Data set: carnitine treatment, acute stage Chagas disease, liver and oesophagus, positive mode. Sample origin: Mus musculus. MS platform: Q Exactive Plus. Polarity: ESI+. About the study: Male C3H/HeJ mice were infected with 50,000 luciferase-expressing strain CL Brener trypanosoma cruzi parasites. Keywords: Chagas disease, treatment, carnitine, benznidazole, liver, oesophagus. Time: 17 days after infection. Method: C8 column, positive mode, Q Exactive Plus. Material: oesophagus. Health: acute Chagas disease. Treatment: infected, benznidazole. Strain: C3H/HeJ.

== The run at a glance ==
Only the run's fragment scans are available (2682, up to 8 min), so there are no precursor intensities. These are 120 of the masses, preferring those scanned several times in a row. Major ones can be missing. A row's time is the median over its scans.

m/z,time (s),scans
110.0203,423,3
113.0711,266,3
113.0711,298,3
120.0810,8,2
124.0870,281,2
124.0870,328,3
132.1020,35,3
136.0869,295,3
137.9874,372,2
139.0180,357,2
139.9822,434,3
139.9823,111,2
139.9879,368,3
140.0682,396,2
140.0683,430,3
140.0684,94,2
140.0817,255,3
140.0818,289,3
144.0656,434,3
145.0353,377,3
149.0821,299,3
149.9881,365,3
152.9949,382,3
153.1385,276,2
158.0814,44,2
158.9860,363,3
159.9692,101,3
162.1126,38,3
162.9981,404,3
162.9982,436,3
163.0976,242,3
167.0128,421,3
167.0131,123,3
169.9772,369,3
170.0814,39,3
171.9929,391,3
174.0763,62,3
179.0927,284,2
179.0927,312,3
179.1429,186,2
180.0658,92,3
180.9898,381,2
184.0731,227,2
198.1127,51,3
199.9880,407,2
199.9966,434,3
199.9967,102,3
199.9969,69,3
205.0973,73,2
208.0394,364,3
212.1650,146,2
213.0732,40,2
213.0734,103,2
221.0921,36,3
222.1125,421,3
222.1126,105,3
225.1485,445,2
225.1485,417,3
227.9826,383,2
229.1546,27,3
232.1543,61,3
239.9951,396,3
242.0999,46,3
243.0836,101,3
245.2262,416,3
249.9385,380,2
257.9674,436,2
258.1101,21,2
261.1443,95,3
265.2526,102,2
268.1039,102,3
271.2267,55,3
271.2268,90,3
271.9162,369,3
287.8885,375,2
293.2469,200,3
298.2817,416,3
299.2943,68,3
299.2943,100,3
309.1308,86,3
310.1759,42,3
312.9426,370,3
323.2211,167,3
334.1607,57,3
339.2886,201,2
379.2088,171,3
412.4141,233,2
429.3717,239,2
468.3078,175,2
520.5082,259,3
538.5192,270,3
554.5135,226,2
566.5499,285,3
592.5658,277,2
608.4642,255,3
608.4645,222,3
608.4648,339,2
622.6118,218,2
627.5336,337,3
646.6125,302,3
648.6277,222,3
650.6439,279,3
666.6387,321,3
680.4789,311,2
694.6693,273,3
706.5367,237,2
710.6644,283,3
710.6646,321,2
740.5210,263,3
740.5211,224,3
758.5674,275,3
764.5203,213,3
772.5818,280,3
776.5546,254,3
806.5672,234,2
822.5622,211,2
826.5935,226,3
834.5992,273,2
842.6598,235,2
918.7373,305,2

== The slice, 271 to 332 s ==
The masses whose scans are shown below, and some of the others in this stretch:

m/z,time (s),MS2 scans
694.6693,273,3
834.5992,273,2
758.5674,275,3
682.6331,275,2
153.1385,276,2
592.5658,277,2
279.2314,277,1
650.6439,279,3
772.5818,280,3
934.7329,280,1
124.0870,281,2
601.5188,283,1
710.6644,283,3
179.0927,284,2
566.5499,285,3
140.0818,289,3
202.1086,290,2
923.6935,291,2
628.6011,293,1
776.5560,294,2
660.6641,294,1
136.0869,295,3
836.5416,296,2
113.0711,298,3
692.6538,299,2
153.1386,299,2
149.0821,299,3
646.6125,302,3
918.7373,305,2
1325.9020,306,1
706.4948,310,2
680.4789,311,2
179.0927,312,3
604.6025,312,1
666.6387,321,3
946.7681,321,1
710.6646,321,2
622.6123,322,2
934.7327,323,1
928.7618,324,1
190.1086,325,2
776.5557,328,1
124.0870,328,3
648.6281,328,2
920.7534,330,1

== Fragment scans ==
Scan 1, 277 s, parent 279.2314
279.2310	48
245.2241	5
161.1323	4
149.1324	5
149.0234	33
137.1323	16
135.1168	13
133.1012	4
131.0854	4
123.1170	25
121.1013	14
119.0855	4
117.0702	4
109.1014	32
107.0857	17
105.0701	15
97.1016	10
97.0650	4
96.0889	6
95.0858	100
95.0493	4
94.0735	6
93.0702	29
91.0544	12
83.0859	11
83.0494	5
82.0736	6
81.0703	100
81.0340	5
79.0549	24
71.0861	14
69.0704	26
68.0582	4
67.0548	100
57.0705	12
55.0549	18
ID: Tentatively the lipid FA 18:2;O (C18H32O3, [M+H-H2O]+). (p = 0.54).
Peak formulas, by exact mass:
- 55.0549 C4H7+
- 57.0705 C4H9+
- 67.0548 C5H7+
- 69.0704 C5H9+
- 71.0861 C5H11+
- 79.0549 C6H7+
- 81.0340 C5H5O+ (C13H26O lost)
- 81.0703 C6H9+ (C12H22O2 lost)
- 83.0494 C5H7O+ (C13H24O lost)
- 83.0859 C6H11+ (C12H20O2 lost)
- 91.0544 C7H7+ (C11H24O2 lost)
- 93.0702 C7H9+ (C11H22O2 lost)
- 95.0493 C6H7O+ (C12H24O lost)
- 95.0858 C7H11+ (C11H20O2 lost)
- 97.0650 C6H9O+ (C12H22O lost)
- 97.1016 C7H13+ (C11H18O2 lost)
- 105.0701 C8H9+ (C10H22O2 lost)
- 107.0857 C8H11+ (C10H20O2 lost)
- 109.1014 C8H13+ (C10H18O2 lost)
- 121.1013 C9H13+ (C9H18O2 lost)
- 123.1170 C9H15+ (C9H16O2 lost)
- 131.0854 C10H11+
- 135.1168 C10H15+ (C8H16O2 lost)
- 137.1323 C10H17+ (C8H14O2 lost)
- 149.1324 C11H17+ (C7H14O2 lost)
- 161.1323 C12H17+ (C6H14O2 lost)
- 279.2310 C18H31O2+ (precursor)

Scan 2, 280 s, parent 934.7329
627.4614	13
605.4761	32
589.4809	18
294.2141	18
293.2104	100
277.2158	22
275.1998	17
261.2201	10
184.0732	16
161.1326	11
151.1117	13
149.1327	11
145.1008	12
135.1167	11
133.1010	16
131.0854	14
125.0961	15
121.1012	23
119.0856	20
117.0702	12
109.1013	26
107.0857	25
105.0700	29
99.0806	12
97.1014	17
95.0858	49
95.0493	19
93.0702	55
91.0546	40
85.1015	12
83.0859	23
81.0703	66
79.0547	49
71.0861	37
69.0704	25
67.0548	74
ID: By mass alone: 161.1326 C12H17+, 149.1327 C11H17+, 145.1008 C11H13+, 135.1167 C10H15+, 133.1010 C10H13+, 131.0854 C10H11+, 121.1012 C9H13+, 119.0856 C9H11+, 117.0702 C9H9+, 109.1013 C8H13+, 107.0857 C8H11+, 105.0700 C8H9+, 99.0806 C6H11O+, 97.1014 C7H13+, 95.0858 C7H11+, 95.0493 C6H7O+, 93.0702 C7H9+, 91.0546 C7H7+, 85.1015 C6H13+, 83.0859 C6H11+, 81.0703 C6H9+, 79.0547 C6H7+, 71.0861 C5H11+, 69.0704 C5H9+, 67.0548 C5H7+. Possible markers: 91.0546 (benzyl or tropylium).

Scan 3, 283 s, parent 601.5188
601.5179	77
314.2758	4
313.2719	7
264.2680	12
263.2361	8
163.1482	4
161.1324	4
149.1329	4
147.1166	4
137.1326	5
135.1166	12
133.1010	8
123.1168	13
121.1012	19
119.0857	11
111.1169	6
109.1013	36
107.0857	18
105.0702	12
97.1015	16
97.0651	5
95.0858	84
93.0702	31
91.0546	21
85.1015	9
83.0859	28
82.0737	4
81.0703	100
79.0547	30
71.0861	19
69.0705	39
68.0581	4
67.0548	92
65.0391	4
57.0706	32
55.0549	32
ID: Likely formula C39H70O5 ([M+H-H2O]+, ion C39H69O4+). (p = 0.91). Likely class: Glycerolipids.
Peak formulas, by exact mass:
- 55.0549 C4H7+
- 57.0706 C4H9+
- 67.0548 C5H7+
- 69.0705 C5H9+
- 71.0861 C5H11+
- 79.0547 C6H7+
- 81.0703 C6H9+
- 83.0859 C6H11+
- 85.1015 C6H13+
- 91.0546 C7H7+
- 93.0702 C7H9+
- 95.0858 C7H11+
- 97.0651 C6H9O+
- 97.1015 C7H13+
- 105.0702 C8H9+
- 107.0857 C8H11+
- 109.1013 C8H13+
- 111.1169 C8H15+
- 119.0857 C9H11+
- 121.1012 C9H13+
- 123.1168 C9H15+
- 133.1010 C10H13+
- 135.1166 C10H15+
- 137.1326 C10H17+
- 149.1329 C11H17+
- 163.1482 C12H19+
- 601.5179 C39H69O4+ (precursor)

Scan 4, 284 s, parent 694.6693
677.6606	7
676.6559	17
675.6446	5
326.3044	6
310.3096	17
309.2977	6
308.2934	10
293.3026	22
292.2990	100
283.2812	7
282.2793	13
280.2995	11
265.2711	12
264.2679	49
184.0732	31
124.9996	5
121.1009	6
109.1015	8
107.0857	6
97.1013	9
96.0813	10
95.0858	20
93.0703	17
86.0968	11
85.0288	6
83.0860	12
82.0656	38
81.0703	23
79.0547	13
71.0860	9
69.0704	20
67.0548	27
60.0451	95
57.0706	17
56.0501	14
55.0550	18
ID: Formula only (level 4): C44H87NO4, [M+H]+.
Peak formulas, by exact mass:
- 55.0550 C4H7+
- 56.0501 C3H6N+
- 57.0706 C4H9+
- 60.0451 C2H6NO+
- 67.0548 C5H7+
- 69.0704 C5H9+
- 71.0860 C5H11+
- 79.0547 C6H7+
- 81.0703 C6H9+
- 82.0656 C5H8N+
- 83.0860 C6H11+
- 85.0288 C4H5O2+
- 86.0968 C5H12N+
- 93.0703 C7H9+
- 95.0858 C7H11+
- 96.0813 C6H10N+
- 97.1013 C7H13+
- 107.0857 C8H11+
- 109.1015 C8H13+
- 121.1009 C9H13+
- 264.2679 C18H34N+
- 280.2995 C19H38N+
- 282.2793 C18H36NO+
- 292.2990 C20H38N+
- 310.3096 C20H40NO+
- 326.3044 C20H40NO2+

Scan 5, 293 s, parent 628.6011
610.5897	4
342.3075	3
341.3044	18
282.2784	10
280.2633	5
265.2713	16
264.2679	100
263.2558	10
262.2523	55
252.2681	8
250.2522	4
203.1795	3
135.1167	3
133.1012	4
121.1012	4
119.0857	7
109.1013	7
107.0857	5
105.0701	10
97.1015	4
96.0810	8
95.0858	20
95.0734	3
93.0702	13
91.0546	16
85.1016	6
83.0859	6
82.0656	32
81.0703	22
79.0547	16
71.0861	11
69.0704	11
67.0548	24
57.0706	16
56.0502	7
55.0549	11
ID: ceramide; Cer 42:3;O2; C42H79NO3; [M+H-H2O]+.
Peak formulas, by exact mass:
- 55.0549 C4H7+
- 56.0502 C3H6N+
- 57.0706 C4H9+
- 67.0548 C5H7+
- 69.0704 C5H9+
- 71.0861 C5H11+
- 79.0547 C6H7+
- 81.0703 C6H9+
- 82.0656 C5H8N+
- 83.0859 C6H11+
- 85.1016 C6H13+
- 91.0546 C7H7+
- 93.0702 C7H9+
- 95.0858 C7H11+
- 96.0810 C6H10N+
- 105.0701 C8H9+
- 107.0857 C8H11+
- 109.1013 C8H13+
- 119.0857 C9H11+
- 133.1012 C10H13+
- 252.2681 C17H34N+
- 262.2523 C18H32N+
- 264.2679 C18H34N+
- 280.2633 C18H34NO+
- 282.2784 C18H36NO+

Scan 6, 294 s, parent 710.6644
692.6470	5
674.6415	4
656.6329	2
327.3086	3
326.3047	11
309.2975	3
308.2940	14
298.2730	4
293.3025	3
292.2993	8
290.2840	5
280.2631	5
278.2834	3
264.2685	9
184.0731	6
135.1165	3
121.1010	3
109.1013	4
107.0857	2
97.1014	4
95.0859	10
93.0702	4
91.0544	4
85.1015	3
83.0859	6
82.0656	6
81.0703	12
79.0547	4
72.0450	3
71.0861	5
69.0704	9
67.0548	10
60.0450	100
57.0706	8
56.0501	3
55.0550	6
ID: Composition C44H88NO5+; not identified further. (p = 0.97). Likely class: Sphingolipids.
Peak formulas, by exact mass:
- 55.0550 C4H7+
- 57.0706 C4H9+
- 60.0450 C2H6NO+
- 67.0548 C5H7+
- 69.0704 C5H9+
- 71.0861 C5H11+
- 79.0547 C6H7+
- 81.0703 C6H9+
- 82.0656 C5H8N+
- 83.0859 C6H11+
- 93.0702 C7H9+
- 95.0859 C7H11+
- 109.1013 C8H13+
- 264.2685 C18H34N+
- 280.2631 C18H34NO+
- 290.2840 C20H36N+
- 292.2993 C20H38N+
- 308.2940 C20H38NO+
- 326.3047 C20H40NO2+

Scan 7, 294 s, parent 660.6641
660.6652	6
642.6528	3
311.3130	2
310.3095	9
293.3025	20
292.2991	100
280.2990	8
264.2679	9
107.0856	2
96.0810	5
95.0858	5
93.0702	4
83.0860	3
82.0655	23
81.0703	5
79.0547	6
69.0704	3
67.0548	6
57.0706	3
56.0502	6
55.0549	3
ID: Composition C44H86NO2+; not identified further. (p = 0.99). Likely class: Sphingolipids.
Peak formulas, by exact mass:
- 56.0502 C3H6N+
- 67.0548 C5H7+
- 79.0547 C6H7+
- 81.0703 C6H9+
- 82.0655 C5H8N+
- 95.0858 C7H11+
- 96.0810 C6H10N+
- 264.2679 C18H34N+
- 280.2990 C19H38N+
- 292.2991 C20H38N+
- 310.3095 C20H40NO+
- 660.6652 C44H86NO2+ (precursor)

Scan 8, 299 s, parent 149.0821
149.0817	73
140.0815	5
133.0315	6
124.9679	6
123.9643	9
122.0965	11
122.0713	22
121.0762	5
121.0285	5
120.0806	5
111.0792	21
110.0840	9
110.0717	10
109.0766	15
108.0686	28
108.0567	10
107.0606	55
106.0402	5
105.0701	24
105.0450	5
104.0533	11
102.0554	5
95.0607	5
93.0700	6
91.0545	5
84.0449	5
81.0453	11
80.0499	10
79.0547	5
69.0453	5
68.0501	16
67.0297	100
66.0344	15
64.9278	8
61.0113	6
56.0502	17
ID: Composition C7H9N4+; not identified further. (p = 0.97).
Peak formulas, by exact mass:
- 56.0502 C3H6N+ (C4H3N3 lost)
- 66.0344 C4H4N+ (C3H5N3 lost)
- 67.0297 C3H3N2+ (C4H6N2 lost)
- 68.0501 C4H6N+ (C3H3N3 lost)
- 69.0453 C3H5N2+ (C4H4N2 lost)
- 80.0499 C5H6N+ (C2H3N3 lost)
- 81.0453 C4H5N2+ (C3H4N2 lost)
- 95.0607 C5H7N2+ (C2H2N2 lost)
- 105.0450 C6H5N2+ (CH4N2 lost)
- 106.0402 C5H4N3+ (C2H5N lost)
- 107.0606 C6H7N2+ (CH2N2 lost)
- 108.0567 C5H6N3+ (C2H3N lost)
- 108.0686 C6H8N2+•
- 109.0766 C6H9N2+ (CN2 lost)
- 110.0717 C5H8N3+ (C2HN lost)
- 122.0713 C6H8N3+ (HCN lost)
- 149.0817 C7H9N4+ (precursor)

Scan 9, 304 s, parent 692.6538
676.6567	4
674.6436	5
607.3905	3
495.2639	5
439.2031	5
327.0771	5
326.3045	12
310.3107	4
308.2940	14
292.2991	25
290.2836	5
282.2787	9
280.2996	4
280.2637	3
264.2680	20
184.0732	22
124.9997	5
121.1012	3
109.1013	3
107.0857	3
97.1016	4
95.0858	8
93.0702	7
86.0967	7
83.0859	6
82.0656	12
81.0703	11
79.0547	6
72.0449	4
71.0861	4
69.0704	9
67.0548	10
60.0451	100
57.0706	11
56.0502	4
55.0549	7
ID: Best ion formula, uncertain: C44H86NO4+. Another ion of the same compound would help confirm this. (p = 0.78).
Peak formulas, by exact mass:
- 55.0549 C4H7+
- 57.0706 C4H9+
- 60.0451 C2H6NO+
- 67.0548 C5H7+
- 69.0704 C5H9+
- 71.0861 C5H11+
- 79.0547 C6H7+
- 81.0703 C6H9+
- 82.0656 C5H8N+
- 83.0859 C6H11+
- 86.0967 C5H12N+
- 93.0702 C7H9+
- 95.0858 C7H11+
- 264.2680 C18H34N+
- 280.2996 C19H38N+
- 282.2787 C18H36NO+
- 290.2836 C20H36N+
- 292.2991 C20H38N+
- 308.2940 C20H38NO+
- 326.3045 C20H40NO2+
- 674.6436 C44H84NO3+ (H2O lost)

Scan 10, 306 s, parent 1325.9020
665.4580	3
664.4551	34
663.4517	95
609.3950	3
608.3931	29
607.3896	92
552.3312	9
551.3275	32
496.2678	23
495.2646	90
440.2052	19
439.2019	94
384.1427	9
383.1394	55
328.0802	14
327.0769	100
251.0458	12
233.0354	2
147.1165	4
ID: Likely Tris(2,4-di-tert-butylphenyl)phosphate, CC(C)(C)c1ccc(OP(=O)(Oc2ccc(C(C)(C)C)cc2C(C)(C)C)Oc2ccc(C(C)(C)C)cc2C(C)(C)C)c(C(C)(C)C)c1 (C42H63O4P, [2M+H]+). Another ion of the same compound would help confirm this. (p = 0.78).
Peak formulas, by exact mass:
- 251.0458 C5H17O7P2+
- 327.0769 C11H21O7P2+
- 383.1394 C15H29O7P2+

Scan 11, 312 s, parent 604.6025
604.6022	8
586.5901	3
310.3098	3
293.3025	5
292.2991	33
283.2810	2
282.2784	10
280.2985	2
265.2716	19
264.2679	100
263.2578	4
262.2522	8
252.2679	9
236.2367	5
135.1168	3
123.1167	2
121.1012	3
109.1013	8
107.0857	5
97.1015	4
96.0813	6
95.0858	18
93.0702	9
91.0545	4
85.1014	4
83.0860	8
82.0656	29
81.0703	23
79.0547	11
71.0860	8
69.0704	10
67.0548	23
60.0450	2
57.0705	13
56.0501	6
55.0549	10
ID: Lipid: Cer 40:1;O2 (C40H79NO3, [M+H-H2O]+).
Peak formulas, by exact mass:
- 55.0549 C4H7+
- 56.0501 C3H6N+
- 57.0705 C4H9+
- 67.0548 C5H7+
- 69.0704 C5H9+
- 71.0860 C5H11+
- 79.0547 C6H7+
- 81.0703 C6H9+
- 82.0656 C5H8N+
- 83.0860 C6H11+
- 85.1014 C6H13+
- 93.0702 C7H9+
- 95.0858 C7H11+
- 96.0813 C6H10N+
- 97.1015 C7H13+
- 107.0857 C8H11+
- 109.1013 C8H13+
- 236.2367 C16H30N+
- 252.2679 C17H34N+
- 262.2522 C18H32N+
- 264.2679 C18H34N+
- 282.2784 C18H36NO+
- 292.2991 C20H38N+
- 604.6022 C40H78NO2+ (precursor)

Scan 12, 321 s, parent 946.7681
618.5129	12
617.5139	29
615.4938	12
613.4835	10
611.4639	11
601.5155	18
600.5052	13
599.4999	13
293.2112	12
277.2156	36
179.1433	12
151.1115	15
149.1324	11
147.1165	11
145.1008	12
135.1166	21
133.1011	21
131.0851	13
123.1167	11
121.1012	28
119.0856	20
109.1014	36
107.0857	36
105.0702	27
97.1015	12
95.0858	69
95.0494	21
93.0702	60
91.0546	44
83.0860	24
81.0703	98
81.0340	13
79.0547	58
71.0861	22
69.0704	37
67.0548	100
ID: Best ion formula, uncertain: C57H104NO9+. Another ion of the same compound would help confirm this. (p = 0.81).
Peak formulas, by exact mass:
- 67.0548 C5H7+
- 69.0704 C5H9+
- 71.0861 C5H11+
- 79.0547 C6H7+
- 81.0340 C5H5O+
- 81.0703 C6H9+
- 83.0860 C6H11+
- 91.0546 C7H7+
- 93.0702 C7H9+
- 95.0494 C6H7O+
- 95.0858 C7H11+
- 97.1015 C7H13+
- 105.0702 C8H9+
- 107.0857 C8H11+
- 109.1014 C8H13+
- 119.0856 C9H11+
- 121.1012 C9H13+
- 123.1167 C9H15+
- 131.0851 C10H11+
- 133.1011 C10H13+
- 135.1166 C10H15+
- 145.1008 C11H13+
- 147.1165 C11H15+
- 149.1324 C11H17+
- 151.1115 C10H15O+
- 179.1433 C12H19O+
- 277.2156 C18H29O2+
- 293.2112 C18H29O3+
- 613.4835 C39H65O5+
- 617.5139 C39H69O5+
- 618.5129 C38H68NO5+

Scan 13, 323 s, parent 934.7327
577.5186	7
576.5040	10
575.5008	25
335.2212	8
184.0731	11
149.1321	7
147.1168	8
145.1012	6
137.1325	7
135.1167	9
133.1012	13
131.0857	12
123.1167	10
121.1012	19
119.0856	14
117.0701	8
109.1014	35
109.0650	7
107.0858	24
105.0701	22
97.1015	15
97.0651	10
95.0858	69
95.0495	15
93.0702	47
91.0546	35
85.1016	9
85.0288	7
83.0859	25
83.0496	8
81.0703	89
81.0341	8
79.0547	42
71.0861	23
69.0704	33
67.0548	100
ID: By mass alone: 149.1321 C11H17+, 147.1168 C11H15+, 145.1012 C11H13+, 137.1325 C10H17+, 135.1167 C10H15+, 133.1012 C10H13+, 131.0857 C10H11+, 123.1167 C9H15+, 121.1012 C9H13+, 119.0856 C9H11+, 117.0701 C9H9+, 109.1014 C8H13+, 109.0650 C7H9O+, 107.0858 C8H11+, 105.0701 C8H9+, 97.1015 C7H13+, 97.0651 C6H9O+, 95.0858 C7H11+, 95.0495 C6H7O+, 93.0702 C7H9+, 91.0546 C7H7+, 85.1016 C6H13+, 85.0288 C4H5O2+, 83.0859 C6H11+, 83.0496 C5H7O+, 81.0703 C6H9+, 81.0341 C5H5O+, 79.0547 C6H7+, 71.0861 C5H11+, 69.0704 C5H9+, 67.0548 C5H7+. Possible markers: 91.0546 (benzyl or tropylium).

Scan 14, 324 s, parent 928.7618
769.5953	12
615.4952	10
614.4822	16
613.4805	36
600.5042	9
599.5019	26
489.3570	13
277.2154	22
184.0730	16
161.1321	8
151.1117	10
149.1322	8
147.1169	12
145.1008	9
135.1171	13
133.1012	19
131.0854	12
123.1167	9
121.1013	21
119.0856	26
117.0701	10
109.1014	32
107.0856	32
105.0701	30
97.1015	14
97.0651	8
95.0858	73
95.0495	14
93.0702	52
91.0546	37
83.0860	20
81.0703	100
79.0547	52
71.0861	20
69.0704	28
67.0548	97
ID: Best ion formula, uncertain: C57H102NO8+.
Peak formulas, by exact mass:
- 67.0548 C5H7+
- 69.0704 C5H9+
- 71.0861 C5H11+
- 79.0547 C6H7+
- 81.0703 C6H9+
- 83.0860 C6H11+
- 91.0546 C7H7+
- 93.0702 C7H9+
- 95.0495 C6H7O+
- 95.0858 C7H11+
- 97.0651 C6H9O+
- 97.1015 C7H13+
- 105.0701 C8H9+
- 107.0856 C8H11+
- 109.1014 C8H13+
- 117.0701 C9H9+
- 119.0856 C9H11+
- 121.1013 C9H13+
- 123.1167 C9H15+
- 131.0854 C10H11+
- 133.1012 C10H13+
- 135.1171 C10H15+
- 145.1008 C11H13+
- 147.1169 C11H15+
- 149.1322 C11H17+
- 151.1117 C10H15O+
- 161.1321 C12H17+
- 277.2154 C18H29O2+
- 489.3570 C30H49O5+
- 599.5019 C39H67O4+
- 769.5953 C48H81O7+ (C9H21NO lost)

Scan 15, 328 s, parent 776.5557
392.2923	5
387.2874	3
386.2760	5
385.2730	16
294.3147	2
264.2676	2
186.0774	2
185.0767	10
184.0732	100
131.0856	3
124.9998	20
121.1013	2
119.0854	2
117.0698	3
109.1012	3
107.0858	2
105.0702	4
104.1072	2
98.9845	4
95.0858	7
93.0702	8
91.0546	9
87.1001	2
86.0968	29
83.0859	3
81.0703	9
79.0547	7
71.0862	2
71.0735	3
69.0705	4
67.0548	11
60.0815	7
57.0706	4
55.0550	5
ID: Best ion formula, uncertain: C45H79NO7P+. (p = 0.85).
Peak formulas, by exact mass:
- 55.0550 C4H7+
- 60.0815 C3H10N+
- 67.0548 C5H7+
- 69.0705 C5H9+
- 79.0547 C6H7+
- 81.0703 C6H9+
- 86.0968 C5H12N+
- 91.0546 C7H7+
- 93.0702 C7H9+
- 95.0858 C7H11+
- 105.0702 C8H9+
- 124.9998 C2H6O4P+
- 184.0732 C5H15NO4P+
- 392.2923 C20H43NO4P+

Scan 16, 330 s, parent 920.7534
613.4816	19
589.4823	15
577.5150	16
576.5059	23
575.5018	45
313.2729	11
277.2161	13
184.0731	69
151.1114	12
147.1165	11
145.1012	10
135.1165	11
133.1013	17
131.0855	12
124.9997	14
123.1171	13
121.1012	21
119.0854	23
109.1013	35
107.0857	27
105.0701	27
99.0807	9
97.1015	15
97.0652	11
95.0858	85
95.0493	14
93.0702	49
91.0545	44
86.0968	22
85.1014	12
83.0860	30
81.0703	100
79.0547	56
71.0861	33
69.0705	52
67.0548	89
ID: By mass alone: 147.1165 C11H15+, 145.1012 C11H13+, 135.1165 C10H15+, 133.1013 C10H13+, 131.0855 C10H11+, 123.1171 C9H15+, 121.1012 C9H13+, 119.0854 C9H11+, 109.1013 C8H13+, 107.0857 C8H11+, 105.0701 C8H9+, 99.0807 C6H11O+, 97.1015 C7H13+, 97.0652 C6H9O+, 95.0858 C7H11+, 95.0493 C6H7O+, 93.0702 C7H9+, 91.0545 C7H7+, 86.0968 C5H12N+, 85.1014 C6H13+, 83.0860 C6H11+, 81.0703 C6H9+, 79.0547 C6H7+, 71.0861 C5H11+, 69.0705 C5H9+, 67.0548 C5H7+. Possible markers: 91.0545 (benzyl or tropylium).

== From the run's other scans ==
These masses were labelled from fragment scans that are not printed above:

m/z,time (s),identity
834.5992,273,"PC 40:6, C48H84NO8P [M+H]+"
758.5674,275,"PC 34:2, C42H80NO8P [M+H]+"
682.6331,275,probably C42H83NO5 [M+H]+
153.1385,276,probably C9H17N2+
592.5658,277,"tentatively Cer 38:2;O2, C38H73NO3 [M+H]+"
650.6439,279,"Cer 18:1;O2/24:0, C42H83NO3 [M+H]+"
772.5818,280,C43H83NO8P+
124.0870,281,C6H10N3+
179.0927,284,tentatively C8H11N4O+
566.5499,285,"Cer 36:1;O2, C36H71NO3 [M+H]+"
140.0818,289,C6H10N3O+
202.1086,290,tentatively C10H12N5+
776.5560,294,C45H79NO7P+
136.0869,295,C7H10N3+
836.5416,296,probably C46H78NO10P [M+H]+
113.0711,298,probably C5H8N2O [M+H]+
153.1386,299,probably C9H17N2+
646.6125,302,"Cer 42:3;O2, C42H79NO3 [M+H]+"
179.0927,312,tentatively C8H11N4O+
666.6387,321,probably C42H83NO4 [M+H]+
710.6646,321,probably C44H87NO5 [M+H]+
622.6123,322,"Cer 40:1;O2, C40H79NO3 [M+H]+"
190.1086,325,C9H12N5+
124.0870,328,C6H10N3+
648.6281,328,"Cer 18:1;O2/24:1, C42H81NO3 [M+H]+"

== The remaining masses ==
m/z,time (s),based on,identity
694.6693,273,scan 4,probably C44H87NO4 [M+H]+
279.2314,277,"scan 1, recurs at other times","tentatively FA 18:2;O, C18H32O3 [M+H-H2O]+ (perhaps background, or a peak's tail)"
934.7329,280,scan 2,not assigned
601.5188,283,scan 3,probably C39H70O5 [M+H-H2O]+
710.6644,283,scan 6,C44H88NO5+
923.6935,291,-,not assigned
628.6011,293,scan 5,"Cer 42:3;O2, C42H79NO3 [M+H-H2O]+"
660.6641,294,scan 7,C44H86NO2+
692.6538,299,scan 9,tentatively C44H86NO4+
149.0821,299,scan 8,C7H9N4+
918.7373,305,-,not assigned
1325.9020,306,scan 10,"likely Tris(2,4-di-tert-butylphenyl)phosphate, C42H63O4P [2M+H]+, usually a lab contaminant"
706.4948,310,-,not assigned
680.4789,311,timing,"probably [M+NH4]+ of the molecule that gives 1325.9020 (likely Tris(2,4-di-tert-butylphenyl)phosphate), usually a lab contaminant"
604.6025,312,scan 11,"Cer 40:1;O2, C40H79NO3 [M+H-H2O]+"
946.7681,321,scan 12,tentatively C57H104NO9+
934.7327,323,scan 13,not assigned
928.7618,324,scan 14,tentatively C57H102NO8+
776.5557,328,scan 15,tentatively C45H79NO7P+
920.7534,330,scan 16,not assigned

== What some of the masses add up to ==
- At 306 s, 2 masses probably come from one molecule, likely Tris(2,4-di-tert-butylphenyl)phosphate (C42H63O4P), usually a lab contaminant: 1325.9020 [2M+H]+ and 680.4789 [M+NH4]+.